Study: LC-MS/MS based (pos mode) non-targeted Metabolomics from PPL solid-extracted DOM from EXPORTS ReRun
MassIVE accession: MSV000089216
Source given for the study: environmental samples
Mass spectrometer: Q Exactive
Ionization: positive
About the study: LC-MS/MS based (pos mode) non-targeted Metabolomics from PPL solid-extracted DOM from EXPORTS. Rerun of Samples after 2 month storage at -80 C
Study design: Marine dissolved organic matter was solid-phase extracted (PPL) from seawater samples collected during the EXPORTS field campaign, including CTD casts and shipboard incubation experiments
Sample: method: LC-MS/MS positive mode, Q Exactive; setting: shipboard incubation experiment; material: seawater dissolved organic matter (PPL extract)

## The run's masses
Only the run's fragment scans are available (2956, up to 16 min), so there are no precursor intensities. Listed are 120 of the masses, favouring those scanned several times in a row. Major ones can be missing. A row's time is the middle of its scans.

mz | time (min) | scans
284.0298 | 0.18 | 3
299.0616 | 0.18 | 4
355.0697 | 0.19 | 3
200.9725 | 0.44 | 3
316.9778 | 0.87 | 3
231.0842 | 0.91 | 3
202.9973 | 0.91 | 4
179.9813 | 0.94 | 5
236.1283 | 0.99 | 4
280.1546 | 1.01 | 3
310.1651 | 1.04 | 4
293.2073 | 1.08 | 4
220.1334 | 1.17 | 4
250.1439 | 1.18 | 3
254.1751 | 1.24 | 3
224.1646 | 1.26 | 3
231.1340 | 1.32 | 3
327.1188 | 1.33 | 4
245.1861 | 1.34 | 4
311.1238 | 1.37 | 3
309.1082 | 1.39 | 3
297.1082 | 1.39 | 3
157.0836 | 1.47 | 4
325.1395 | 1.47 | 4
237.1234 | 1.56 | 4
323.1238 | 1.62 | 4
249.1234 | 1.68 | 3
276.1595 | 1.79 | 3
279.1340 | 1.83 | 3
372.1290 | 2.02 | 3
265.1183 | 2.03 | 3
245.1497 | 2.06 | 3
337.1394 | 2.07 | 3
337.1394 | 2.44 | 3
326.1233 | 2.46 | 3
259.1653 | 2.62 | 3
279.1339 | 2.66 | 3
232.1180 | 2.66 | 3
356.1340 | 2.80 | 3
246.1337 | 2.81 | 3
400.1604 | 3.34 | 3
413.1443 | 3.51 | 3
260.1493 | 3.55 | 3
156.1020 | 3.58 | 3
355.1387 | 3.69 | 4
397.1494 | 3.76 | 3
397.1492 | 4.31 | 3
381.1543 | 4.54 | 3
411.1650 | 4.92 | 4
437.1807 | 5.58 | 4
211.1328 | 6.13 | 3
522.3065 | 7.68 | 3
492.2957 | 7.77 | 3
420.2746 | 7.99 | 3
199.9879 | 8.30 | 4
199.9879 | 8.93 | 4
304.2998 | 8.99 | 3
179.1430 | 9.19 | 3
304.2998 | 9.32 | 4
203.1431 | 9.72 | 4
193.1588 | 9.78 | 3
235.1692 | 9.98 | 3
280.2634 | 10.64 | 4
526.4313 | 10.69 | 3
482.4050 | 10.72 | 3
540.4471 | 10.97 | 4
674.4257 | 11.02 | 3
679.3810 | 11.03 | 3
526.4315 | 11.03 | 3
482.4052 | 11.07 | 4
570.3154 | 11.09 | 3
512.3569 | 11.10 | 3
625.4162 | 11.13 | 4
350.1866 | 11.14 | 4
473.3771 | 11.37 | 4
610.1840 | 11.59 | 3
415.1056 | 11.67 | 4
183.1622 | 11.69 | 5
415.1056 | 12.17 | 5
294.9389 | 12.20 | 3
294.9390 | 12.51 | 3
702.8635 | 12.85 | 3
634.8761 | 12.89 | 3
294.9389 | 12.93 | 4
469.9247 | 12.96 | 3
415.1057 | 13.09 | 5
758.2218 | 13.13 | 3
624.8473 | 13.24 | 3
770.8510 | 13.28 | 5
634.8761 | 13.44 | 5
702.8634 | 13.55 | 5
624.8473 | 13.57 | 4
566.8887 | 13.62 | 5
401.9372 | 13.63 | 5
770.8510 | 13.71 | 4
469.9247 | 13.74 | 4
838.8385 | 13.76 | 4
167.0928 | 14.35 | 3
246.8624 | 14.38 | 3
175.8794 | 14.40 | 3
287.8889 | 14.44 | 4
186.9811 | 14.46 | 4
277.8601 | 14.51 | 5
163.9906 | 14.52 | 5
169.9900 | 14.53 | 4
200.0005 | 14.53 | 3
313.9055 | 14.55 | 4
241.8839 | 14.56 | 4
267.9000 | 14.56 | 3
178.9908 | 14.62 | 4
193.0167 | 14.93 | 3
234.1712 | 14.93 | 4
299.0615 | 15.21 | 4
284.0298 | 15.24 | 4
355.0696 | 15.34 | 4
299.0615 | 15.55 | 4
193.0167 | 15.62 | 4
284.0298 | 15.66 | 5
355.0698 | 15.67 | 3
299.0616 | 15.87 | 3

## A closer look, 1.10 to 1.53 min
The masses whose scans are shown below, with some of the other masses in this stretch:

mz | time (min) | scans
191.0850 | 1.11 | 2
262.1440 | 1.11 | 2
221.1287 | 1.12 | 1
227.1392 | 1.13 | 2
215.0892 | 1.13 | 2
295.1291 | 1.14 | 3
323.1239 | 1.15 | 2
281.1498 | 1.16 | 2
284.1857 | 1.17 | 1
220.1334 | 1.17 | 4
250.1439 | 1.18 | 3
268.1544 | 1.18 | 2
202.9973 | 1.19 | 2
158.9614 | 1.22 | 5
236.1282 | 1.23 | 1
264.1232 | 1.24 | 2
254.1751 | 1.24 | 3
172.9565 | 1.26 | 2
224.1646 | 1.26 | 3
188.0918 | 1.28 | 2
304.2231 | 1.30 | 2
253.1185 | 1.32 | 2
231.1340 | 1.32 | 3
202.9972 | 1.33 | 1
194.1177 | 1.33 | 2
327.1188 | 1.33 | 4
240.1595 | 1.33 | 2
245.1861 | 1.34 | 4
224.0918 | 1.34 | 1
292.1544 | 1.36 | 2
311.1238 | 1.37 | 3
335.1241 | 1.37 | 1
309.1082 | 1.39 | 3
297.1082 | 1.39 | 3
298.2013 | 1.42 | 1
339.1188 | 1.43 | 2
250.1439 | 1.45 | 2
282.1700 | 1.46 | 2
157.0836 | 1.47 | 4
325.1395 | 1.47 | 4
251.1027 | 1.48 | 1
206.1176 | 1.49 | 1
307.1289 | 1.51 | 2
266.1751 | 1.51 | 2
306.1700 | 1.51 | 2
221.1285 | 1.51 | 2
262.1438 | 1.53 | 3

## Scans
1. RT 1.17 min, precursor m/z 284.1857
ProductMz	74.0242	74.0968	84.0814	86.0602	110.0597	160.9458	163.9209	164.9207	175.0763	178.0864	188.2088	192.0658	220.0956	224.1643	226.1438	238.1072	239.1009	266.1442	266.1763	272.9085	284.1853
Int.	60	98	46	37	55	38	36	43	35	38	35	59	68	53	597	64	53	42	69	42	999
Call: Assigned ions: 266.1763 C15H24NO3+, 226.1438 C12H20NO3+, 74.0968 C4H12N+, 74.0242 C2H4NO2+. Composition C15H26NO4+; not identified further. Estimated probability 0.93.

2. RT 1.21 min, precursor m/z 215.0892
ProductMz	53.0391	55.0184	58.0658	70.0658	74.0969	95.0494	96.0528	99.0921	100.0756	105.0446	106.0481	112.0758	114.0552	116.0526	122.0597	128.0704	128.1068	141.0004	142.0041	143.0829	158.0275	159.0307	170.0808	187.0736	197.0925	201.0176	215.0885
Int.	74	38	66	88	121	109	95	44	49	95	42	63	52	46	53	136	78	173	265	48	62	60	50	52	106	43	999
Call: By mass alone: 112.0758 C6H10NO+, 105.0446 C6H5N2+, 70.0658 C4H8N+, 58.0658 C3H8N+, 53.0391 C4H5+.

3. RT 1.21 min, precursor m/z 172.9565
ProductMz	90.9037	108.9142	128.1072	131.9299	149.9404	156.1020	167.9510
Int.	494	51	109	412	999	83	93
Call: Likely inorganic or metal-containing ion. Estimated probability 0.80.

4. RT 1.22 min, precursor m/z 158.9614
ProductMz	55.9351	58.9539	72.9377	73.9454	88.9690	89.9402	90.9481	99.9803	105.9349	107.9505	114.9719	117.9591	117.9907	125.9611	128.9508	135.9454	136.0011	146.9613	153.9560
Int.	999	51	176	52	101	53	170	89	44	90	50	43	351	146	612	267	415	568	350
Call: Likely salt cluster ion. Estimated probability 0.80.

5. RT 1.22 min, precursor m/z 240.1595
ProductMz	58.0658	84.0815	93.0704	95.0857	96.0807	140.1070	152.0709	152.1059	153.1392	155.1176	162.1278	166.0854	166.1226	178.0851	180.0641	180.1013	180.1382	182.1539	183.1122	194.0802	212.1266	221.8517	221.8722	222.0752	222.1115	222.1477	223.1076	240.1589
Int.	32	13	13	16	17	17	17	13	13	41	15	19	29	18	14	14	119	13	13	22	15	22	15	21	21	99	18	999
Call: Losses from the precursor: C2H4O2 to 180.1382. Fragments: 180.1382 C11H18NO+, 166.1226 C10H16NO+, 58.0658 C3H8N+. Composition C13H22NO3+; not identified further.

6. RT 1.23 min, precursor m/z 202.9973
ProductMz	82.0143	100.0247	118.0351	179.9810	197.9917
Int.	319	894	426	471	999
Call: Likely magnesium adduct ion: MgC4H7N2O4S+. Estimated probability 0.50.

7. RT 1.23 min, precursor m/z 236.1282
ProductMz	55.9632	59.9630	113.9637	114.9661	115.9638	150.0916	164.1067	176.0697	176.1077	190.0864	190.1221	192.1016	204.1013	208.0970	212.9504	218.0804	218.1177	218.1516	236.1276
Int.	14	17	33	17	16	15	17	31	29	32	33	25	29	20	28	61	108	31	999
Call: Losses from the precursor: H2O to 218.1177, CH2O2 to 190.1221, C2H6O to 190.0864, C2H4O2 to 176.1077. Composition C13H18NO3+; not identified further. A better scan would help confirm this.

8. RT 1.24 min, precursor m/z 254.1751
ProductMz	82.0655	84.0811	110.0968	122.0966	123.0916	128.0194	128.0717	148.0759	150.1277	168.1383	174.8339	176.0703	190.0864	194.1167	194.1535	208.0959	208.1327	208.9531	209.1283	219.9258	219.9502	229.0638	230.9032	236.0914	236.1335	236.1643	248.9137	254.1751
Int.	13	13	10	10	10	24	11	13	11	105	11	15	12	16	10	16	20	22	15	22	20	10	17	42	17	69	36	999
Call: Losses from the precursor: H2O to 236.1643, C2H6O to 208.1327. Peaks explained: 236.1643 C14H22NO2+, 168.1383 C10H18NO+, 150.1277 C10H16N+, 128.0717 C6H10NO2+, 84.0811 C5H10N+, 82.0655 C5H8N+. Composition C14H24NO3+; not identified further.

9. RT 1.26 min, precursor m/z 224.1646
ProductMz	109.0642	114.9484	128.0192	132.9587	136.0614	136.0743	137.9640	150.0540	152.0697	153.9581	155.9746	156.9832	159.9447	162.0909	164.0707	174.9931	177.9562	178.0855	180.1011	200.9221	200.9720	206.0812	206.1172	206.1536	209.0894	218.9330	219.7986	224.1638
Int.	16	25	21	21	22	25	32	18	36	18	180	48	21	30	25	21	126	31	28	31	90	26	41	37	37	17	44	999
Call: Losses from the precursor: H2O to 206.1536. Tentative composition C13H22NO2+. A better scan would help confirm this.

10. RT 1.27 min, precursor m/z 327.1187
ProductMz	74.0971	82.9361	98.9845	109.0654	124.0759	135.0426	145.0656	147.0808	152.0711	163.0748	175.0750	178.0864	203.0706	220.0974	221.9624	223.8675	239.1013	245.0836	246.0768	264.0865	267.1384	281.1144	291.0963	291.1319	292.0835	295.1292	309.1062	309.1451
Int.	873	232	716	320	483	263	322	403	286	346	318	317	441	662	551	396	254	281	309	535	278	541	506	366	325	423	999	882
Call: Losses from the precursor: H2O + NH3 to 292.0835, CH2O2 to 281.1144. Peaks explained: 220.0974 C12H14NO3+, 74.0971 C4H12N+. Tentative composition C14H19N2O7+.

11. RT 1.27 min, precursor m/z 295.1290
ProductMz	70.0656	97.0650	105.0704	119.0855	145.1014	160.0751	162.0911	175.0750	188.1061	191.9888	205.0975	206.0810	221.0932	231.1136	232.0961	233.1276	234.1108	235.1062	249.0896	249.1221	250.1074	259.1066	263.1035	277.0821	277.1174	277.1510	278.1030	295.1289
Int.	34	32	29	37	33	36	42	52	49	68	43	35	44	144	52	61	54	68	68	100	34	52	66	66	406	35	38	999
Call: Losses from the precursor: CH4O to 263.1035, CH2O2 + H2O to 231.1136. Composition C14H19N2O5+; not identified further. A better scan would help confirm this.

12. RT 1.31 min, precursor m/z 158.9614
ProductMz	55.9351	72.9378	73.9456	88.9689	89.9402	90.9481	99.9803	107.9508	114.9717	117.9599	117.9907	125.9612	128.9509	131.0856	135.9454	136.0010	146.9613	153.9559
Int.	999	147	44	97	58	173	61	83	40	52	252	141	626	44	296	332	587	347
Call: Likely salt cluster ion. Estimated probability 0.80.

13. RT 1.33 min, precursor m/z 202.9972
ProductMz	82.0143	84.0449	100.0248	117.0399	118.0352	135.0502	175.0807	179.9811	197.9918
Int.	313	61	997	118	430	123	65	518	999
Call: Likely magnesium adduct ion: MgC4H7N2O4S+. Estimated probability 0.50.

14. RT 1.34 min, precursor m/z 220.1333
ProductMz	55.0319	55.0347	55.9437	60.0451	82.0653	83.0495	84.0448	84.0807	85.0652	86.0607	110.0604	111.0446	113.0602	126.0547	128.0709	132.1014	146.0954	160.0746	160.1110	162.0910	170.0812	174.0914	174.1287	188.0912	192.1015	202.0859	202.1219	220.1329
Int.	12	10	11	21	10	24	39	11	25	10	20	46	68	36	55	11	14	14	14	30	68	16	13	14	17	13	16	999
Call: Losses from the precursor: C2H4 to 192.1015, CH2O2 to 174.1287, C2H6O to 174.0914. Fragment formulas: 128.0709 C6H10NO2+, 113.0602 C6H9O2+. Likely formula C13H17NO2 ([M+H]+, ion C13H18NO2+). Estimated probability 0.73.

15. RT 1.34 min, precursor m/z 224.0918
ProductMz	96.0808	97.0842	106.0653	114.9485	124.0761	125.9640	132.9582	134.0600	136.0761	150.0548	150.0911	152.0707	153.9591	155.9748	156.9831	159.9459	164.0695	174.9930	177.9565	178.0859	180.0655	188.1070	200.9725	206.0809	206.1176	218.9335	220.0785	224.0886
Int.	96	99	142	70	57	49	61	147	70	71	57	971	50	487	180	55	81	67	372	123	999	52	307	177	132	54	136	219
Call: Fragment formulas: 180.0655 C9H10NO3+, 152.0707 C8H10NO2+. Composition C11H14NO4+; not identified further. Estimated probability 0.98.

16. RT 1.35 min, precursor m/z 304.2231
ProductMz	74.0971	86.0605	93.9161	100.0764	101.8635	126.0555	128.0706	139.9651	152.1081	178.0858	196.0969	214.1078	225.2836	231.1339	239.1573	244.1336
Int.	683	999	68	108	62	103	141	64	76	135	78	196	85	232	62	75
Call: By mass alone: 128.0706 C6H10NO2+, 100.0764 C5H10NO+, 86.0605 C4H8NO+, 74.0971 C4H12N+. Formula candidates: C14H30N3O4+, score 0.48.

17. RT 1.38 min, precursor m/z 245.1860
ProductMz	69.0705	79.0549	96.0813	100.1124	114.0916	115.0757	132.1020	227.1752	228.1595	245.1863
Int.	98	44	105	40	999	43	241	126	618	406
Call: Losses from the precursor: NH3 to 228.1595, H2O to 227.1752. Assigned product ions: 228.1595 C12H22NO3+, 132.1020 C6H14NO2+, 114.0916 C6H12NO+. [M+H]+ of C12H24N2O3; best candidate, uncertain: N-(6-aminohexanoyl)-6-aminohexanoic acid, NCCCCCC(=O)NCCCCCC(=O)O. Estimated probability 0.58. Class: Fatty Acyls.
Ranked candidates for C12H24N2O3 [M+H]+: N-(6-aminohexanoyl)-6-aminohexanoic acid, NCCCCCC(=O)NCCCCCC(=O)O (58%); none of these (42%)

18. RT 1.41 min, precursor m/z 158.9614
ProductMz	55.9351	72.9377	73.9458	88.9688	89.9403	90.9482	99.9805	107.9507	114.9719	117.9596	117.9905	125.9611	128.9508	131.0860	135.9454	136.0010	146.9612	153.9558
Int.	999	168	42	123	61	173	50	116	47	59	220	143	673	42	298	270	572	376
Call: Likely salt cluster ion. Estimated probability 0.80.

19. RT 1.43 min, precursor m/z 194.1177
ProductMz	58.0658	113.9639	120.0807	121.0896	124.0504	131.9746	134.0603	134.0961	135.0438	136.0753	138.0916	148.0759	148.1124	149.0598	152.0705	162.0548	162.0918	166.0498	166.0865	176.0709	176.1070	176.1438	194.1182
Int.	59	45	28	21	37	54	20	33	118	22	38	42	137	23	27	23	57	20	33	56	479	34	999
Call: Losses from the precursor: H2O to 176.1070, CH4O to 162.0918, CH2O2 to 148.1124, C3H9N to 135.0438. Likely formula C11H15NO2 ([M+H]+, ion C11H16NO2+). Estimated probability 0.89.

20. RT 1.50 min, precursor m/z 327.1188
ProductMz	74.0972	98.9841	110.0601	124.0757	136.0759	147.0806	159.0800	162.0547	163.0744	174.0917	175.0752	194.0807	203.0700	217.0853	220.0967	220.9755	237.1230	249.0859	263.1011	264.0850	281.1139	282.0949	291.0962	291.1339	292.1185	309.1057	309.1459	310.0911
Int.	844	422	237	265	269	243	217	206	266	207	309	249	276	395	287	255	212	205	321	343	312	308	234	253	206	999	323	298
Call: Losses from the precursor: CH2O2 to 281.1139. By mass alone: 136.0759 C8H10NO+, 124.0757 C7H10NO+, 110.0601 C6H8NO+.

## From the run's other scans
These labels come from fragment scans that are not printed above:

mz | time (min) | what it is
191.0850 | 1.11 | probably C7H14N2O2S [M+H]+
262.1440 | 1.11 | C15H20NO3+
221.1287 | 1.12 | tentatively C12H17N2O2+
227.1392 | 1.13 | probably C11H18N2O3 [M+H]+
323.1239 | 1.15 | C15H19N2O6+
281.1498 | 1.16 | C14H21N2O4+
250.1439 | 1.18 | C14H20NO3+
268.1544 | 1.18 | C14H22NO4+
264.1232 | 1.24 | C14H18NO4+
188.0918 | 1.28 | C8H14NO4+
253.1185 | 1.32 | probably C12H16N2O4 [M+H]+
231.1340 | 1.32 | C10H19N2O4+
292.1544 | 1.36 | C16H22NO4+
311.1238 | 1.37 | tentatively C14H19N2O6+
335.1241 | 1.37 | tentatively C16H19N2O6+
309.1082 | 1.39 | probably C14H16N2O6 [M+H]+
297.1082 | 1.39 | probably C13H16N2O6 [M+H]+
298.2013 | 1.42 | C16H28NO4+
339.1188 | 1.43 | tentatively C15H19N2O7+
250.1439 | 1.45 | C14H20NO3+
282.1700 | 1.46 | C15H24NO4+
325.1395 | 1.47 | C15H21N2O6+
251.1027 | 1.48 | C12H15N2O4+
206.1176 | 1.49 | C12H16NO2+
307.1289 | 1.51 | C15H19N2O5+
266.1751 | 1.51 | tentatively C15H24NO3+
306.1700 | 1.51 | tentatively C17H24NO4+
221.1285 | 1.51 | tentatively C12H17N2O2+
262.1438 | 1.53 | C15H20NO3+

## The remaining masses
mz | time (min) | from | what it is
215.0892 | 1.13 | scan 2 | unlabelled
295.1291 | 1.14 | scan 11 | probably C14H19N2O5+
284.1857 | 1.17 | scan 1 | C15H26NO4+
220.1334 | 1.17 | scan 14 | probably C13H17NO2 [M+H]+
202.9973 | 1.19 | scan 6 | probably a magnesium adduct ion
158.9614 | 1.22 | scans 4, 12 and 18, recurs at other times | probably a salt cluster ion (perhaps background, or a peak's tail)
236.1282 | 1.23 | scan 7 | probably C13H18NO3+
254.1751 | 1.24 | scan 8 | probably C14H24NO3+
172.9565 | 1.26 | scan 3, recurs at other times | probably an inorganic or metal-containing ion (perhaps background, or a peak's tail)
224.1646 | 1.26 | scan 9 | tentatively C13H22NO2+
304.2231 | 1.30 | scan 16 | unlabelled
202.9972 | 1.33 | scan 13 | probably a magnesium adduct ion
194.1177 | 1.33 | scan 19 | probably C11H15NO2 [M+H]+
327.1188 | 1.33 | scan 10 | tentatively C14H19N2O7+
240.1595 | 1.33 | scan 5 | probably C13H22NO3+
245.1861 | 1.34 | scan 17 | tentatively N-(6-aminohexanoyl)-6-aminohexanoic acid, C12H24N2O3 [M+H]+, usually a lab contaminant
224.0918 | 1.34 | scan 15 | C11H14NO4+
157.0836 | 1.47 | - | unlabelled